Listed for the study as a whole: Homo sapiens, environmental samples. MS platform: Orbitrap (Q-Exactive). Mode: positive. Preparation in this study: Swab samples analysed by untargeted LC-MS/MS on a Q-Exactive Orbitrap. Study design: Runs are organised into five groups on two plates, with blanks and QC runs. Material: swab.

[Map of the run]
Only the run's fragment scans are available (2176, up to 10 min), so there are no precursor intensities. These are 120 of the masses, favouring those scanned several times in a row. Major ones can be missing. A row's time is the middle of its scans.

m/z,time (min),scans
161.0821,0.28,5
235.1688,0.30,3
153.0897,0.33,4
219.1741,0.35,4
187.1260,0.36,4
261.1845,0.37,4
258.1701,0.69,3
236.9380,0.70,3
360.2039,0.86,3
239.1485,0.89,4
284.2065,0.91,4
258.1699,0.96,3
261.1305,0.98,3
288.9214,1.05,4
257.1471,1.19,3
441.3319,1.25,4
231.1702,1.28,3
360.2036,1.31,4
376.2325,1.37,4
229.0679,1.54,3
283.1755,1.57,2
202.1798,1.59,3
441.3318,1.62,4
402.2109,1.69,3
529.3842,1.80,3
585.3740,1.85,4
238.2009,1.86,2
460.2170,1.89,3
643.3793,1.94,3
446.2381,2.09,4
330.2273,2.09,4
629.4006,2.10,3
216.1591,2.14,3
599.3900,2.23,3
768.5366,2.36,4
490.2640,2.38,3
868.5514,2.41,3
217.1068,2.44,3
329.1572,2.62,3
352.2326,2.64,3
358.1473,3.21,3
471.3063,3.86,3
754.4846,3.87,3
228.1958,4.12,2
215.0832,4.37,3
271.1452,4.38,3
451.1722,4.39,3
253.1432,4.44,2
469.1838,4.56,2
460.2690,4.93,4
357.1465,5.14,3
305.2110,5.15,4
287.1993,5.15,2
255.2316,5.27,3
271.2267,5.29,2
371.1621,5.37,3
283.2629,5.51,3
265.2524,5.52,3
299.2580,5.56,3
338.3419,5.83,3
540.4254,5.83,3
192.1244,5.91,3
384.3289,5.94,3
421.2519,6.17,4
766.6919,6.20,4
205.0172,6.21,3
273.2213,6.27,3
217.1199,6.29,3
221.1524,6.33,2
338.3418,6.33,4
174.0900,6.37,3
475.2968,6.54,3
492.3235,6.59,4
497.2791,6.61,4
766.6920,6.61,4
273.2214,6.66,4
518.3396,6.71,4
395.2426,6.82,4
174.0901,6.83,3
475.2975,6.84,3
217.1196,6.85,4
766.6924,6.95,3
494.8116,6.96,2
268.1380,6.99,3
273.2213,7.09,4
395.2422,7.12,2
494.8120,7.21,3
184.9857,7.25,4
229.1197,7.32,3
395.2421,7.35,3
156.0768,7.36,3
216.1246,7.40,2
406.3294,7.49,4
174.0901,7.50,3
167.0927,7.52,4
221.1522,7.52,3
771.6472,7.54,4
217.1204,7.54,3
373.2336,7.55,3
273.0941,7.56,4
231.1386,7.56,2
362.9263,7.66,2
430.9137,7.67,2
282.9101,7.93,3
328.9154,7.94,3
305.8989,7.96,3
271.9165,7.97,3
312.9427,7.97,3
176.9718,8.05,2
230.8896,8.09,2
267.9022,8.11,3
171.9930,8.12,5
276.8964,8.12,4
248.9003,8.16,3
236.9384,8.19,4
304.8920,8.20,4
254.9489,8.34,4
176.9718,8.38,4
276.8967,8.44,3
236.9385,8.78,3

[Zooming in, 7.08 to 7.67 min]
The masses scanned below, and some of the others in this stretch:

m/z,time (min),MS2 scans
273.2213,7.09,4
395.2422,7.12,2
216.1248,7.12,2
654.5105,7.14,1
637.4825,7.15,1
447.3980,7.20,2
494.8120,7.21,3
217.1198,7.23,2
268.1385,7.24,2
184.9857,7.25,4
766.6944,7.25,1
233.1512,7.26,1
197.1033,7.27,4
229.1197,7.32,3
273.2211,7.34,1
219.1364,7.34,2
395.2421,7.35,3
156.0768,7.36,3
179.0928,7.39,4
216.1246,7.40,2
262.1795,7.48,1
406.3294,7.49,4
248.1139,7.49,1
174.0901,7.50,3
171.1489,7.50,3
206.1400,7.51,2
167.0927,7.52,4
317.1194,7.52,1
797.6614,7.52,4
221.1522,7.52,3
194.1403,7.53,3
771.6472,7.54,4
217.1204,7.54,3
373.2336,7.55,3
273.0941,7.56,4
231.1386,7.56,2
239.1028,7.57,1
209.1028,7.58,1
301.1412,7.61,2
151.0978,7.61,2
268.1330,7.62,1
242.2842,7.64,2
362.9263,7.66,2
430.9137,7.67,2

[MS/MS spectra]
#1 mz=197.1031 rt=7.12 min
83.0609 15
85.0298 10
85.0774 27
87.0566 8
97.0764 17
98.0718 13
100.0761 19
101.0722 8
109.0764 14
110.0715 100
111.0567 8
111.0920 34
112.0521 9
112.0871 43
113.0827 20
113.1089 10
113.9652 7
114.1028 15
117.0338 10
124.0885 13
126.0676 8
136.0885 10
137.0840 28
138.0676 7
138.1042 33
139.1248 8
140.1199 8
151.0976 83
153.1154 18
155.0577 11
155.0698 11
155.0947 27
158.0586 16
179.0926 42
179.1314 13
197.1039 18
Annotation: Likely formula C8H12N4O2 ([M+H]+, ion C8H13N4O2+).
Annotated peaks: 83.0609 C4H7N2+; 97.0764 C5H9N2+; 98.0718 C4H8N3+ (loss of C4H5NO2); 100.0761 C5H10NO+ (loss of C3H3N3O); 101.0722 C4H9N2O+ (loss of C4H4N2O); 109.0764 C6H9N2+ (loss of C2H4N2O2); 110.0715 C5H8N3+ (loss of C3H5NO2); 111.0920 C6H11N2+ (loss of C2H2N2O2); 112.0871 C5H10N3+ (loss of C3H3NO2); 113.0827 C4H9N4+ (loss of C4H4O2); 114.1028 C5H12N3+ (loss of C3HNO2); 151.0976 C7H11N4+ (loss of CH2O2); 155.0577 C5H7N4O2+ (loss of C3H6); 155.0698 C6H9N3O2+•; 179.0926 C8H11N4O+ (loss of H2O); 197.1039 precursor
Structure candidates for C8H12N4O2 [M+H]+, most likely first: 2-acetamido-3-(1H-imidazol-5-yl)propanamide, CC(=O)NC(Cc1cnc[nH]1)C(N)=O, p=0.09; N-acetyl-2-amino-3-(1H-imidazol-5-yl)propanamide, CC(=O)NC(=O)C(N)Cc1cnc[nH]1, p=0.06; CC(=N)NC(Cc1cnc[nH]1)C(=O)O (in silico), p=0.03; not listed, p=0.82

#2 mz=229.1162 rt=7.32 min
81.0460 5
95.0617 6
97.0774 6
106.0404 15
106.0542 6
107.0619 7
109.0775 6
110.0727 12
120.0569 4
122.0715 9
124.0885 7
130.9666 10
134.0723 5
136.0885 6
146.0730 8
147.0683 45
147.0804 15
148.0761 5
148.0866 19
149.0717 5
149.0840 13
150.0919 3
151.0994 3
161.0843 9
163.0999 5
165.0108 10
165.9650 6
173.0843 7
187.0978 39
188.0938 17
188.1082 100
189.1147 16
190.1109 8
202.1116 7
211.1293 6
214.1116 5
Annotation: Small ions: 122.0715 C6H8N3+, 106.0404 C5H4N3+. No formula scored well. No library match.

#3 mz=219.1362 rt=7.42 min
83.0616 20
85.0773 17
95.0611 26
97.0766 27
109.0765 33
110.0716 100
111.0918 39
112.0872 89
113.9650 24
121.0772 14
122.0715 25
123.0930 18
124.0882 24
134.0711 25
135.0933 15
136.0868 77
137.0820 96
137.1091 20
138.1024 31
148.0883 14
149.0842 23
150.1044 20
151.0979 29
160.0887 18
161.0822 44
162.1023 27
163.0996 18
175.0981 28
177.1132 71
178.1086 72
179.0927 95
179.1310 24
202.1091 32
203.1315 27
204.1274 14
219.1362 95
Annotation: Ion formula C10H15N6+; adduct and structure open.
Annotated peaks: 95.0611 C5H7N2+; 97.0766 C5H9N2+; 109.0765 C6H9N2+; 110.0716 C5H8N3+; 111.0918 C6H11N2+; 112.0872 C5H10N3+; 121.0772 C7H9N2+ (loss of C3H6N4); 122.0715 C6H8N3+ (loss of C4H7N3); 124.0882 C6H10N3+ (loss of C4H5N3); 134.0711 C7H8N3+ (loss of C3H7N3); 136.0868 C7H10N3+ (loss of C3H5N3); 137.0820 C6H9N4+ (loss of C4H6N2); 138.1024 C7H12N3+ (loss of C3H3N3); 151.0979 C7H11N4+ (loss of C3H4N2); 161.0822 C8H9N4+ (loss of C2H6N2); 162.1023 C9H12N3+ (loss of CH3N3); 175.0981 C9H11N4+ (loss of CH4N2); 178.1086 C8H12N5+ (loss of C2H3N); 202.1091 C10H12N5+ (loss of NH3); 219.1362 precursor

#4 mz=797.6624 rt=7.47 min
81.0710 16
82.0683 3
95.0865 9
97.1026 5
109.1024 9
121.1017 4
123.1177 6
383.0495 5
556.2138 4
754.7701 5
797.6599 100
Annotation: Small ions: 123.1177 C9H15+, 121.1017 C9H13+. No formula scored well. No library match.

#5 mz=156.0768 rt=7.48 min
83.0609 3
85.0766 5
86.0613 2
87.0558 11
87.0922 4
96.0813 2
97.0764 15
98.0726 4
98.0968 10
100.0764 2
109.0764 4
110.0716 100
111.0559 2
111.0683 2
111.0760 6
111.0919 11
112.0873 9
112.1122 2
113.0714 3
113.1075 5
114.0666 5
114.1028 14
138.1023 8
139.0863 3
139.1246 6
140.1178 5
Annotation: [M+H]+ of C6H9N3O2; best candidate, uncertain: histidine, NC(Cc1c[nH]cn1)C(=O)O.
Annotated peaks: 85.0766 C4H9N2+ (loss of C2HNO2); 87.0558 C3H7N2O+ (loss of C3H3NO); 97.0764 C5H9N2+ (loss of CHNO2); 110.0716 C5H8N3+ (loss of CH2O2); 112.0873 C5H10N3+ (loss of CO2); 114.0666 C4H8N3O+ (loss of C2H2O)
Structure candidates for C6H9N3O2 [M+H]+, most likely first: histidine, NC(Cc1c[nH]cn1)C(=O)O, p=0.54; not listed, p=0.46

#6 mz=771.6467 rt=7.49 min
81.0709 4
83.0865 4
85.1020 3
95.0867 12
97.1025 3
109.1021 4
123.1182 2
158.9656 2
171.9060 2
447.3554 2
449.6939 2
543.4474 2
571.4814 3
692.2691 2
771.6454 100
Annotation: Ion formula probably C47H88NaO6+.
Annotated peaks: 81.0709 C6H9+; 83.0865 C6H11+; 85.1020 C6H13+; 95.0867 C7H11+; 109.1021 C8H13+; 771.6454 precursor

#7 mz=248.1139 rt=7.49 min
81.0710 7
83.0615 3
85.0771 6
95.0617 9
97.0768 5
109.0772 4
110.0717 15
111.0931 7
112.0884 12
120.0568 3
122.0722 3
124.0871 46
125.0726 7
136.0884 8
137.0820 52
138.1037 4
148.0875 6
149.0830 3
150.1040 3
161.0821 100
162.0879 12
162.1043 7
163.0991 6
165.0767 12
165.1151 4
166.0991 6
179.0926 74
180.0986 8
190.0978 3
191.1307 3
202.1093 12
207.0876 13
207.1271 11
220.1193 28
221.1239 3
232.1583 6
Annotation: Ion formula probably C11H14N5O2+.
Annotated peaks: 81.0710 C6H9+; 85.0771 C4H9N2+; 97.0768 C5H9N2+; 110.0717 C5H8N3+; 124.0871 C6H10N3+; 137.0820 C6H9N4+; 148.0875 C8H10N3+; 161.0821 C8H9N4+ (loss of C3H5NO2); 163.0991 C8H11N4+ (loss of C3H3NO2); 165.0767 C7H9N4O+ (loss of C4H5NO); 179.0926 C8H11N4O+ (loss of C3H3NO); 202.1093 C10H12N5+ (loss of CH2O2); 207.0876 C9H11N4O2+ (loss of C2H3N); 220.1193 C10H14N5O+ (loss of CO)

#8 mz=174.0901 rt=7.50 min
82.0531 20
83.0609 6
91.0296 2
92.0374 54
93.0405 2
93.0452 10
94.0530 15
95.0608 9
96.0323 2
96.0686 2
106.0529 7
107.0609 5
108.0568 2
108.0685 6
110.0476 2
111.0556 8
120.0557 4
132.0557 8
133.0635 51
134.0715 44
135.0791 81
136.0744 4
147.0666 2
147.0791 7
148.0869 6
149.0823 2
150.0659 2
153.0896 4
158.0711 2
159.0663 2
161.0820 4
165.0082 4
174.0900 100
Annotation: Small ions: 134.0715 C7H8N3+, 132.0557 C7H6N3+, 107.0609 C6H7N2+. No formula scored well. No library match.

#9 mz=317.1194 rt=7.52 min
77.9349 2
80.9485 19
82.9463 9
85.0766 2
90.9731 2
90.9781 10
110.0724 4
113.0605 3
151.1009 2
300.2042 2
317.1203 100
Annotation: Small ions: 113.0605 C6H9O2+, 85.0766 C4H9N2+. No formula scored well. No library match.

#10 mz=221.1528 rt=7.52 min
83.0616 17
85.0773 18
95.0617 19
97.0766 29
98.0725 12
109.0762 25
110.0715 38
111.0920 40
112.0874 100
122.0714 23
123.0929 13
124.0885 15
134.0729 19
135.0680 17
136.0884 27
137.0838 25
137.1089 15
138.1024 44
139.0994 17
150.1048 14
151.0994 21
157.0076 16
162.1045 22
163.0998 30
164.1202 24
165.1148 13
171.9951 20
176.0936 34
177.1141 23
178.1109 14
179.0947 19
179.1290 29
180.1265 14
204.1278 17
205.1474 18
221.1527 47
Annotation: Neutral losses: NH3 to 204.1278. Small ions: 122.0714 C6H8N3+, 112.0874 C5H10N3+, 110.0715 C5H8N3+. No formula scored well. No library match.

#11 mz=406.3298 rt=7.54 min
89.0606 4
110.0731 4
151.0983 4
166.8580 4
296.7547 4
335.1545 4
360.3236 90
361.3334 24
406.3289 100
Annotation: Ion formula probably C23H45NNaO3+. This scan alone may not settle the call.
Annotated peaks: 360.3236 C22H43NNaO+ (loss of CH2O2); 406.3289 precursor
Structure candidates for C23H45NO3 [M+Na]+, most likely first: Serinolamide A, CCCCCCCCCCCCCC=CCCC(=O)N(C)C(CO)COC, p=0.26; 11-(dodecanoylamino)undecanoic acid, CCCCCCCCCCCC(=O)NCCCCCCCCCCC(=O)O, p=0.03; not listed, p=0.71

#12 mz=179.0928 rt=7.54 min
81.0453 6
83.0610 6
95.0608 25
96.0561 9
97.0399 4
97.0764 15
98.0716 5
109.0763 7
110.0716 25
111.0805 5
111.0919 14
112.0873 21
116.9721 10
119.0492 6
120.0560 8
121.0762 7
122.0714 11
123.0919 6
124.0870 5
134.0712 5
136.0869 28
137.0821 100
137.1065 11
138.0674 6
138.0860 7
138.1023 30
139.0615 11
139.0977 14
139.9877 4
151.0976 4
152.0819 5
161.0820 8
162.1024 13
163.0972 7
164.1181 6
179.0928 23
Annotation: Likely formula C8H10N4O ([M+H]+, ion C8H11N4O+).
Annotated peaks: 81.0453 C4H5N2+ (loss of C4H6N2O); 83.0610 C4H7N2+ (loss of C4H4N2O); 95.0608 C5H7N2+ (loss of C3H4N2O); 96.0561 C4H6N3+ (loss of C4H5NO); 97.0764 C5H9N2+ (loss of C3H2N2O); 98.0716 C4H8N3+ (loss of C4H3NO); 109.0763 C6H9N2+ (loss of C2H2N2O); 110.0716 C5H8N3+ (loss of C3H3NO); 111.0919 C6H11N2+ (loss of C2N2O); 112.0873 C5H10N3+ (loss of C3HNO); 120.0560 C6H6N3+ (loss of C2H5NO); 121.0762 C7H9N2+ (loss of CH2N2O); 122.0714 C6H8N3+ (loss of C2H3NO); 123.0919 C7H11N2+ (loss of CN2O); 124.0870 C6H10N3+ (loss of C2HNO); 134.0712 C7H8N3+ (loss of CH3NO); 136.0869 C7H10N3+ (loss of HNCO); 137.0821 C6H9N4+ (loss of C2H2O); 138.0674 C6H8N3O+ (loss of C2H3N); 139.0615 C5H7N4O+ (loss of C3H4); 151.0976 C7H11N4+ (loss of CO); 152.0819 C7H10N3O+ (loss of HCN); 161.0820 C8H9N4+ (loss of H2O); 179.0928 precursor

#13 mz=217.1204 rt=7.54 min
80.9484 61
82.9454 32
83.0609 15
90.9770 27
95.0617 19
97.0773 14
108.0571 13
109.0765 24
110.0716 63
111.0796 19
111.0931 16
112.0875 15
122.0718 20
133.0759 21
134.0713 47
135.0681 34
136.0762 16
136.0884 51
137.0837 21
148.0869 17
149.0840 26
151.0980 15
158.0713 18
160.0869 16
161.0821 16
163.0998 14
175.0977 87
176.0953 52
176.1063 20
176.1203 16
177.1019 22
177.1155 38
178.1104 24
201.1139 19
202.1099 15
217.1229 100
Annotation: Small ions: 160.0869 C9H10N3+, 158.0713 C9H8N3+, 148.0869 C8H10N3+, 134.0713 C7H8N3+, 122.0718 C6H8N3+, 112.0875 C5H10N3+, 110.0716 C5H8N3+, 109.0765 C6H9N2+, 83.0609 C4H7N2+. No formula scored well. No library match.

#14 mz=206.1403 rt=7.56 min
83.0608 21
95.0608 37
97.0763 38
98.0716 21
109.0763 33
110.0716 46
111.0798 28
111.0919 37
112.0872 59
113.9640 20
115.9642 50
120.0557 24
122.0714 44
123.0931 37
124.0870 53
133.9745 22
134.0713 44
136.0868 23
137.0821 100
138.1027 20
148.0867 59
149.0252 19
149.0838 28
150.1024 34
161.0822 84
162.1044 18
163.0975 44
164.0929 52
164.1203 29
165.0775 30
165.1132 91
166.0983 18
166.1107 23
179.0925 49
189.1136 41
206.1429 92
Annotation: Neutral losses: NH3 to 189.1136, C3H6 to 164.0929, C2H7N to 161.0822. Small ions: 150.1024 C8H12N3+, 148.0867 C8H10N3+, 138.1027 C7H12N3+, 136.0868 C7H10N3+, 134.0713 C7H8N3+, 124.0870 C6H10N3+, 122.0714 C6H8N3+, 120.0557 C6H6N3+, 112.0872 C5H10N3+, 111.0919 C6H11N2+, 110.0716 C5H8N3+, 109.0763 C6H9N2+, 98.0716 C4H8N3+, 97.0763 C5H9N2+, 95.0608 C5H7N2+, 83.0608 C4H7N2+. No formula scored well. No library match.

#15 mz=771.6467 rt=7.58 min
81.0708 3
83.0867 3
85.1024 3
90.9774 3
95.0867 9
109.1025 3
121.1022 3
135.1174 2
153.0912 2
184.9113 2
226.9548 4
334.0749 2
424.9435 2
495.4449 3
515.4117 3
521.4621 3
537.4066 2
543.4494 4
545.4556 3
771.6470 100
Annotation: Ion formula probably C47H88NaO6+. This scan alone may not settle the call.

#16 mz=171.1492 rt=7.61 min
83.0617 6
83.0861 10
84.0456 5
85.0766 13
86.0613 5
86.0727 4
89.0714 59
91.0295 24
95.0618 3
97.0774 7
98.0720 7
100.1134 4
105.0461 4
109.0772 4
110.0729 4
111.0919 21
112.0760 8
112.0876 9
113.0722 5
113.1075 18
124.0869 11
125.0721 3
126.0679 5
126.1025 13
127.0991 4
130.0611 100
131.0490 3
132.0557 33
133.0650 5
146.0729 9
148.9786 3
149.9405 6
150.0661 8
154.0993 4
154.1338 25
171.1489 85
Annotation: Ion formula probably C9H19N2O+. This scan alone may not settle the call.

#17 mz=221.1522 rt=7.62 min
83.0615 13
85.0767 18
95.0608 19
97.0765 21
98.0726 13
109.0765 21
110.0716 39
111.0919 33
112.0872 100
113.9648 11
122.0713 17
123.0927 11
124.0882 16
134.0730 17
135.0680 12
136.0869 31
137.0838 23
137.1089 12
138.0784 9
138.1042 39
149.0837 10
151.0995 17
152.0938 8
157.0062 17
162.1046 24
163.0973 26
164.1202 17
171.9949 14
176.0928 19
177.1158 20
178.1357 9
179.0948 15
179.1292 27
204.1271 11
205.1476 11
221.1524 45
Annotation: Neutral losses: NH3 to 204.1271. Small ions: 152.0938 C6H10N5+, 136.0869 C7H10N3+, 122.0713 C6H8N3+, 112.0872 C5H10N3+, 110.0716 C5H8N3+, 85.0767 C4H9N2+. No formula scored well. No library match.

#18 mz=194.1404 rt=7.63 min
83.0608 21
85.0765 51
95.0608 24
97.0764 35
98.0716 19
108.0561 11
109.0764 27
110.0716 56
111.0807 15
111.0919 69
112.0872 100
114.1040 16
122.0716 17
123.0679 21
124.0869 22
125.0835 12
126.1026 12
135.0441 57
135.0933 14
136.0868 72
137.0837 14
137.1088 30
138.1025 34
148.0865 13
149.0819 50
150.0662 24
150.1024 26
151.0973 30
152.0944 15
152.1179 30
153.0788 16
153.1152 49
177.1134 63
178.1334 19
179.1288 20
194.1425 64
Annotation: Neutral losses: NH3 to 177.1134, C3H6 to 152.0944, C2H7N to 149.0819. Candidate ion formulas, none certain: C9H16N5+, score 0.71. The first would be C9H15N5 as [M+H]+. If C9H16N5+: assigned product ions: 152.1179 C8H14N3+, 152.0944 C6H10N5+, 151.0973 C7H11N4+, 150.1024 C8H12N3+, 149.0819 C7H9N4+, 148.0865 C8H10N3+, 138.1025 C7H12N3+, 136.0868 C7H10N3+, 126.1026 C6H12N3+, 124.0869 C6H10N3+, 122.0716 C6H8N3+, 112.0872 C5H10N3+, 111.0919 C6H11N2+, 110.0716 C5H8N3+, 109.0764 C6H9N2+, 108.0561 C5H6N3+, 98.0716 C4H8N3+, 97.0764 C5H9N2+, 95.0608 C5H7N2+, 85.0765 C4H9N2+, 83.0608 C4H7N2+. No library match.

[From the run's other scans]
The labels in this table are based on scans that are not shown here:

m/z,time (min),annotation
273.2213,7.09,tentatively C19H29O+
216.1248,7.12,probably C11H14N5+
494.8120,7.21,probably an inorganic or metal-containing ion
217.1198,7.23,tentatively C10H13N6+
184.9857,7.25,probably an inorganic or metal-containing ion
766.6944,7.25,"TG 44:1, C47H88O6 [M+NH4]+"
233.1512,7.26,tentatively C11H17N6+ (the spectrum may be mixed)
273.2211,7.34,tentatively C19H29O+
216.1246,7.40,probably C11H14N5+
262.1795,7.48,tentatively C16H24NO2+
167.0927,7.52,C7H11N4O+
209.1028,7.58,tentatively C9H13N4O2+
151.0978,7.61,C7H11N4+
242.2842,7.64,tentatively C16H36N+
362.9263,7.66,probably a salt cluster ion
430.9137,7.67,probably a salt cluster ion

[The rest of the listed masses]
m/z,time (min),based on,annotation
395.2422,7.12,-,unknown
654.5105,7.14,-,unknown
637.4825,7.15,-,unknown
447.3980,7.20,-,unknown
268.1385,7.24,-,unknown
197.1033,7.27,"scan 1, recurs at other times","probably C8H12N4O2 [M+H]+ (perhaps background, or a peak's tail)"
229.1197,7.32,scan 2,unknown
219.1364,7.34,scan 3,C10H15N6+
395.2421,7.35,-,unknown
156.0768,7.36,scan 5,"tentatively histidine, C6H9N3O2 [M+H]+"
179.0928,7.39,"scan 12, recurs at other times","probably C8H10N4O [M+H]+ (perhaps background, or a peak's tail)"
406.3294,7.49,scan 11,tentatively C23H45NNaO3+
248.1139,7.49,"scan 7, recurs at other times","tentatively C11H14N5O2+ (perhaps background, or a peak's tail)"
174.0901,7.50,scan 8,unknown
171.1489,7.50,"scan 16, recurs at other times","tentatively C9H19N2O+ (perhaps background, or a peak's tail)"
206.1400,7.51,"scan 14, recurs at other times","unknown (perhaps background, or a peak's tail)"
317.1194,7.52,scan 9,unknown
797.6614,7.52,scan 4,unknown
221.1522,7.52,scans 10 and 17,unknown
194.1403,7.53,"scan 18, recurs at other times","unknown (perhaps background, or a peak's tail)"
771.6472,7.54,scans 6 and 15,tentatively C47H88NaO6+
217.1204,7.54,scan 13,unknown
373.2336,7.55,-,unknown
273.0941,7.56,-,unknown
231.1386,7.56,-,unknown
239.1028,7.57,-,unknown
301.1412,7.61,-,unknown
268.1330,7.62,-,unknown